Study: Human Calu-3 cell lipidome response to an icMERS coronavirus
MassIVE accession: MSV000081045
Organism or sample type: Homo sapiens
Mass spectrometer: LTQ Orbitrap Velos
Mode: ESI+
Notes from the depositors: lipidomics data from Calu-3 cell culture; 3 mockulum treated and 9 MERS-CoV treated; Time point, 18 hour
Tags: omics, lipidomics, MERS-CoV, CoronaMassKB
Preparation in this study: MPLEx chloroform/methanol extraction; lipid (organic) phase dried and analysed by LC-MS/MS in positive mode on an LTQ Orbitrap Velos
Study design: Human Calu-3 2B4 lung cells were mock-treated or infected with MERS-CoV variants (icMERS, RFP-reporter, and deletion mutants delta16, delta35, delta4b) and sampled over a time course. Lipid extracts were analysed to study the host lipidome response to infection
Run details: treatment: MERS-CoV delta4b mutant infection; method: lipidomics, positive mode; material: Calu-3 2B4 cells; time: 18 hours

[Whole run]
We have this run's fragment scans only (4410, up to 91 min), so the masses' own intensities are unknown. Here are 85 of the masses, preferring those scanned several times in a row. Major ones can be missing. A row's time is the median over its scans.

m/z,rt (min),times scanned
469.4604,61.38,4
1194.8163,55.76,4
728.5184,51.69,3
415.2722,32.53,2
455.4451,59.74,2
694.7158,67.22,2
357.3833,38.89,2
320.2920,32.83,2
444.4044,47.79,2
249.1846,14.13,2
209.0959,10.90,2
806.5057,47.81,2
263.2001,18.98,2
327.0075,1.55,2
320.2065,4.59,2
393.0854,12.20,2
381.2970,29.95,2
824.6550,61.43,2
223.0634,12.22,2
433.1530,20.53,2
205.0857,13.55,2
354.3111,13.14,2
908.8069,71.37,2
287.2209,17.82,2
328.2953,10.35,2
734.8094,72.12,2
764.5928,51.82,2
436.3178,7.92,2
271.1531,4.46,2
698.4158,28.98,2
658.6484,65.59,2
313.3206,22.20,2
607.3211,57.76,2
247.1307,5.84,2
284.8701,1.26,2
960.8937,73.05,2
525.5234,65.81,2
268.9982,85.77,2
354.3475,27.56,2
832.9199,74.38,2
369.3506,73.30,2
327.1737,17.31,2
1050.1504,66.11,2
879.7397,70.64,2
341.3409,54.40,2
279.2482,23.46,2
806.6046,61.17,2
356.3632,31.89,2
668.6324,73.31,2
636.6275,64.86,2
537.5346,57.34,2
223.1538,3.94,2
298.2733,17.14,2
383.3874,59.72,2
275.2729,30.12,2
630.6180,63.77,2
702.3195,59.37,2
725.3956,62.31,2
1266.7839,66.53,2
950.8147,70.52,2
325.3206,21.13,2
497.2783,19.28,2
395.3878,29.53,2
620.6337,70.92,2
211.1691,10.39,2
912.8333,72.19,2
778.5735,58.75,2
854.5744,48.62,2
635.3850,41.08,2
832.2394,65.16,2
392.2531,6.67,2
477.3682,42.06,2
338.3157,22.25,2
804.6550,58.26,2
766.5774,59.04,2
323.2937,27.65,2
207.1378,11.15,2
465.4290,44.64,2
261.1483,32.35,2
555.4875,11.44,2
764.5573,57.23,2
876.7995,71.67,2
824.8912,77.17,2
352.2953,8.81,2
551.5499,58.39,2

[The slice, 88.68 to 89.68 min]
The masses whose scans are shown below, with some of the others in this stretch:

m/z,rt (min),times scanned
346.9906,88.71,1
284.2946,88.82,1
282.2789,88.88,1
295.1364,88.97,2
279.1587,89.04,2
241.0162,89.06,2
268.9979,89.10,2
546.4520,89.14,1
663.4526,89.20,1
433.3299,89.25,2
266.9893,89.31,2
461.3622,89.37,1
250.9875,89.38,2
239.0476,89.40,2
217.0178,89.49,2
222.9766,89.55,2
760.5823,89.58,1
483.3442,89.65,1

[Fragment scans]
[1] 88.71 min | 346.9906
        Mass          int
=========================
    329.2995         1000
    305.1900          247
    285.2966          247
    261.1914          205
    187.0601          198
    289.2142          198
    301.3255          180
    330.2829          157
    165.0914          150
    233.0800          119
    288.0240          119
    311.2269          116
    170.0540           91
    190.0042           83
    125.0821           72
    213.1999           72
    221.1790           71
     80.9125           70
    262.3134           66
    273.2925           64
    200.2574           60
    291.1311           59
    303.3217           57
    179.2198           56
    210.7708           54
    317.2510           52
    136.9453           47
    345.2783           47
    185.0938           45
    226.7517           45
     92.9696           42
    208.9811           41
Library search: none. No formula scored well. Low-mass fragments fit 125.0821 C5H9N4+.

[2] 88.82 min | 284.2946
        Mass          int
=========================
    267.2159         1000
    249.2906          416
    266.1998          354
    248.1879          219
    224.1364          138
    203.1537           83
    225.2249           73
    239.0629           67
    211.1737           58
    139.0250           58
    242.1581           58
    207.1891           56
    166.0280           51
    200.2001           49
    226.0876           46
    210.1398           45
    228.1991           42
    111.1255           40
Best ion formula, uncertain: C18H38NO+. Much of the strong signal is not assigned to this ion.

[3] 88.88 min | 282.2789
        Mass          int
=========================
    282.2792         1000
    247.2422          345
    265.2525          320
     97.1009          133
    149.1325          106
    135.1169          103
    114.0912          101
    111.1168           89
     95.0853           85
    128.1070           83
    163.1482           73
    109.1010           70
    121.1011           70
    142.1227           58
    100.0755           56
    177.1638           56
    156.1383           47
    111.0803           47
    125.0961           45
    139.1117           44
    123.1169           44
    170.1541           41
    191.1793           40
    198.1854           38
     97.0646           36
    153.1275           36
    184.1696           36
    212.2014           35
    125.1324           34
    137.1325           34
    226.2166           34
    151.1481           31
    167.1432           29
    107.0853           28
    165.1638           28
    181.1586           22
Tentatively the lipid FA 18:1 amide (C18H35NO, [M+H]+).
Peak assignments: m/z 95.0853 C7H11+ (loss of C11H25NO) | m/z 97.0646 C6H9O+ (loss of C12H27N) | m/z 97.1009 C7H13+ (loss of C11H23NO) | m/z 100.0755 C5H10NO+ (loss of C13H26) | m/z 107.0853 C8H11+ | m/z 109.1010 C8H13+ (loss of C10H23NO) | m/z 111.0803 C7H11O+ (loss of C11H25N) | m/z 111.1168 C8H15+ (loss of C10H21NO) | m/z 114.0912 C6H12NO+ (loss of C12H24) | m/z 121.1011 C9H13+ | m/z 123.1169 C9H15+ (loss of C9H21NO) | m/z 125.0961 C8H13O+ (loss of C10H23N) | m/z 125.1324 C9H17+ (loss of C9H19NO) | m/z 128.1070 C7H14NO+ (loss of C11H22) | m/z 135.1169 C10H15+ | m/z 137.1325 C10H17+ (loss of C8H19NO) | m/z 139.1117 C9H15O+ (loss of C9H21N) | m/z 142.1227 C8H16NO+ (loss of C10H20) | m/z 149.1325 C11H17+ | m/z 151.1481 C11H19+ (loss of C7H17NO) | m/z 153.1275 C10H17O+ (loss of C8H19N) | m/z 156.1383 C9H18NO+ (loss of C9H18) | m/z 165.1638 C12H21+ (loss of C6H15NO) | m/z 167.1432 C11H19O+ (loss of C7H17N) | m/z 170.1541 C10H20NO+ (loss of C8H16) | m/z 181.1586 C12H21O+ (loss of C6H15N) | m/z 184.1696 C11H22NO+ (loss of C7H14) | m/z 198.1854 C12H24NO+ (loss of C6H12) | m/z 212.2014 C13H26NO+ (loss of C5H10) | m/z 226.2166 C14H28NO+ (loss of C4H8) | m/z 247.2422 C18H31+ (loss of H2O + NH3) | m/z 265.2525 C18H33O+ (loss of NH3) | m/z 282.2792 C18H36NO+ (precursor)

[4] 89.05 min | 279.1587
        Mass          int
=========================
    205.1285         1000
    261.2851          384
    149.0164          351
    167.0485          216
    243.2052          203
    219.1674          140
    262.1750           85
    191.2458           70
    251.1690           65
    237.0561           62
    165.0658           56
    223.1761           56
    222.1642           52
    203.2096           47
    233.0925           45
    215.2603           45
Ion formula C16H23O4+; adduct and structure open. A better scan would help confirm this. Much of the strong signal is not assigned to this ion.

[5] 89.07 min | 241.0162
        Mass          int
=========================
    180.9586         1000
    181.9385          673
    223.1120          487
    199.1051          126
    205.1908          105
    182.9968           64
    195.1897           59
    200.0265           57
Reads as inorganic or metal-containing ion.

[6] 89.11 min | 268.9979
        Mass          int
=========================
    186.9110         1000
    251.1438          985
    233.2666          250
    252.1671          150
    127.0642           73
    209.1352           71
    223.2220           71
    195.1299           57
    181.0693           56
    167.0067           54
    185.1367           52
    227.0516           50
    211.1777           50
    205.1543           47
Likely salt cluster ion: C6H9O6Na4+. A better scan would help confirm this.

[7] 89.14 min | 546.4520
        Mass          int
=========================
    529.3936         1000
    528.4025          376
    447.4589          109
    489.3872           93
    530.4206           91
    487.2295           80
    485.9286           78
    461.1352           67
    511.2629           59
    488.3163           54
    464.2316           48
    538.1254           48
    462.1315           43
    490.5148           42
Best ion formula, uncertain: C34H60NO4+. A better scan would help confirm this. Much of the strong signal is not assigned to this ion.

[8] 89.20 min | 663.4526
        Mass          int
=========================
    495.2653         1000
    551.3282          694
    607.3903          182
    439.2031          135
Tentatively Tris(2,4-di-tert-butylphenyl)phosphate, CC(C)(C)c1ccc(OP(=O)(Oc2ccc(C(C)(C)C)cc2C(C)(C)C)Oc2ccc(C(C)(C)C)cc2C(C)(C)C)c(C(C)(C)C)c1 (C42H63O4P, [M+H]+). Likely class: Organic phosphoric acids and derivatives.
Peak assignments: m/z 439.2031 C26H32O4P+ | m/z 495.2653 C30H40O4P+ (loss of C12H24) | m/z 551.3282 C34H48O4P+ (loss of C8H16) | m/z 607.3903 C38H56O4P+ (loss of C4H8)
Candidates for C42H63O4P [M+H]+, with the chance of each: 0.54 Tris(2,4-di-tert-butylphenyl)phosphate, CC(C)(C)c1ccc(OP(=O)(Oc2ccc(C(C)(C)C)cc2C(C)(C)C)Oc2ccc(C(C)(C)C)cc2C(C)(C)C)c(C(C)(C)C)c1 | 0.04 tris(3,5-ditert-butylphenyl) phosphate, CC(C)(C)c1cc(OP(=O)(Oc2cc(C(C)(C)C)cc(C(C)(C)C)c2)Oc2cc(C(C)(C)C)cc(C(C)(C)C)c2)cc(C(C)(C)C)c1 | 0.42 something else

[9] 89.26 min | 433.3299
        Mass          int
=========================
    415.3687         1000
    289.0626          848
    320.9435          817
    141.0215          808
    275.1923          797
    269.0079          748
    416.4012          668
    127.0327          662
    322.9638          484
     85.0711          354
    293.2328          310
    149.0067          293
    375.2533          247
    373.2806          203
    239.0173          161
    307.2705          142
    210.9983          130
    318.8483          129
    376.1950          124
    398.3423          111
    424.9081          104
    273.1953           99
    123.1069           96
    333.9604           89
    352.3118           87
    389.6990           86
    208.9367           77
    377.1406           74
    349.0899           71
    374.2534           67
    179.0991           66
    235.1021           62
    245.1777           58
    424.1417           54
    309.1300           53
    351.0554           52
Best ion formula, uncertain: C27H45O4+. A better scan would help confirm this. Much of the strong signal is not assigned to this ion.

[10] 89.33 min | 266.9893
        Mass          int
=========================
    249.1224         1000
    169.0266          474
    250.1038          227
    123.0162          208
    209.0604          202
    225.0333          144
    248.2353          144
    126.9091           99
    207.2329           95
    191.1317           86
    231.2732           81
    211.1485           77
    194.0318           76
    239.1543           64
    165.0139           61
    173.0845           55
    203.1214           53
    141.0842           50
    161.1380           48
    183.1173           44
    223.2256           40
Reads as inorganic or metal-containing ion. A better scan would help confirm this.

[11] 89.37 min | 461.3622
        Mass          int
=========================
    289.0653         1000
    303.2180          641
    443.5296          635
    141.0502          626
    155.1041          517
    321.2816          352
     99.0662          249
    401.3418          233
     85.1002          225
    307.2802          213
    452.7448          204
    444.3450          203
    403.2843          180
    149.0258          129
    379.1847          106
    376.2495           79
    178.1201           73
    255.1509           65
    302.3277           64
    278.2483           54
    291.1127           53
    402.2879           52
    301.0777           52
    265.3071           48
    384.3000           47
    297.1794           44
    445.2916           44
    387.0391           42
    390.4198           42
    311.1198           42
Best ion formula, uncertain: C29H49O4+. A better scan would help confirm this. Much of the strong signal is not assigned to this ion.

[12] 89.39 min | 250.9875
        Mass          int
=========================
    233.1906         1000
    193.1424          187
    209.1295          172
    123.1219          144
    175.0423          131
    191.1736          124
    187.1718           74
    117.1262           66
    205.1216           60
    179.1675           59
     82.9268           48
Reads as inorganic or metal-containing ion. A better scan would help confirm this.

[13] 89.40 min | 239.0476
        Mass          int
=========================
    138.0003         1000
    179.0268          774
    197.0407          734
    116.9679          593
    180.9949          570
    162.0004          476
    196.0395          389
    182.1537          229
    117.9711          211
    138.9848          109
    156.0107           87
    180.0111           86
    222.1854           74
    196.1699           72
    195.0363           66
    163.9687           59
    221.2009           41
Reads as inorganic or metal-containing ion. A better scan would help confirm this.

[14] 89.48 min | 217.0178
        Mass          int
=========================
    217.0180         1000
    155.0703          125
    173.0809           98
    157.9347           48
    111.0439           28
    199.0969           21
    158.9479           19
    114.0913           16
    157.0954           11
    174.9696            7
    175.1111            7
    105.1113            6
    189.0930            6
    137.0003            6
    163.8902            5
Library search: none. No formula scored well. Low-mass fragments fit 111.0439 C6H7O2+.

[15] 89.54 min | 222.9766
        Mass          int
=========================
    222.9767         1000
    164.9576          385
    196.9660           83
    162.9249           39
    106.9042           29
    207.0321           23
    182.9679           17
Reads as inorganic or metal-containing ion.

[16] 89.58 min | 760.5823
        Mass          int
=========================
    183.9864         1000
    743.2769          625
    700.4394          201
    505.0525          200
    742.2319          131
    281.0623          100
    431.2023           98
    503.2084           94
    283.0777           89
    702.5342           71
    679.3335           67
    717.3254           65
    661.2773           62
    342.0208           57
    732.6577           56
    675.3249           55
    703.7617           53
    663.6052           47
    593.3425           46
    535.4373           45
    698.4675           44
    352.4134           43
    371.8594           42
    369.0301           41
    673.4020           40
Ion formula C42H83NO8P+; adduct and structure open. A better scan would help confirm this.

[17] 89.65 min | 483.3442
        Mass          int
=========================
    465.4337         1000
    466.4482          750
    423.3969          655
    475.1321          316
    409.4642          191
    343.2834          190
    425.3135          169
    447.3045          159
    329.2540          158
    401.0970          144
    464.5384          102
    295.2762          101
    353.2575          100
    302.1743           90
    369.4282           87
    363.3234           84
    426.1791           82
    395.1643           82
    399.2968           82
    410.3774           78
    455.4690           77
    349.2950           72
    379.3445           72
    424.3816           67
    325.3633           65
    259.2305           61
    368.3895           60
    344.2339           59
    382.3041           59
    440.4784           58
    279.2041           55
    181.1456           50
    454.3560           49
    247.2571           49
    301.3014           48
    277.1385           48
Ion formula C29H48NaO4+; adduct and structure open. A better scan would help confirm this.

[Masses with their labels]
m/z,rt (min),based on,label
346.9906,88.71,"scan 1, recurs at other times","unassigned (perhaps background, or a peak's tail)"
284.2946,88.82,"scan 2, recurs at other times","tentatively C18H38NO+ (the spectrum may be mixed) (perhaps background, or a peak's tail)"
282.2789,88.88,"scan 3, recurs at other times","tentatively FA 18:1 amide, C18H35NO [M+H]+, usually a lab contaminant (perhaps background, or a peak's tail)"
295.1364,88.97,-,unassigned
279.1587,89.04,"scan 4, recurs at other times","probably C16H23O4+ (the spectrum may be mixed) (perhaps background, or a peak's tail)"
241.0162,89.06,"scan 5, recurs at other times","probably an inorganic or metal-containing ion (perhaps background, or a peak's tail)"
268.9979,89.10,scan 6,probably a salt cluster ion
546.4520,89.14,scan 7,tentatively C34H60NO4+ (the spectrum may be mixed)
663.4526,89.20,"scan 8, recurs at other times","tentatively Tris(2,4-di-tert-butylphenyl)phosphate, C42H63O4P [M+H]+, usually a lab contaminant (perhaps background, or a peak's tail)"
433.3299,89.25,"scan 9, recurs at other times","tentatively C27H45O4+ (the spectrum may be mixed) (perhaps background, or a peak's tail)"
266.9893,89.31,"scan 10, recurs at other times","probably an inorganic or metal-containing ion (perhaps background, or a peak's tail)"
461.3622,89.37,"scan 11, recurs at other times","tentatively C29H49O4+ (the spectrum may be mixed) (perhaps background, or a peak's tail)"
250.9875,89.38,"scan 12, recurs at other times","probably an inorganic or metal-containing ion (perhaps background, or a peak's tail)"
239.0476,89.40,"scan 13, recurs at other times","probably an inorganic or metal-containing ion (perhaps background, or a peak's tail)"
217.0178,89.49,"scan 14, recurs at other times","unassigned (perhaps background, or a peak's tail)"
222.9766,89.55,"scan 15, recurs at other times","probably an inorganic or metal-containing ion (perhaps background, or a peak's tail)"
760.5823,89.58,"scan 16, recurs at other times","probably C42H83NO8P+ (perhaps background, or a peak's tail)"
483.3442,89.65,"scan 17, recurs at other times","probably C29H48NaO4+ (perhaps background, or a peak's tail)"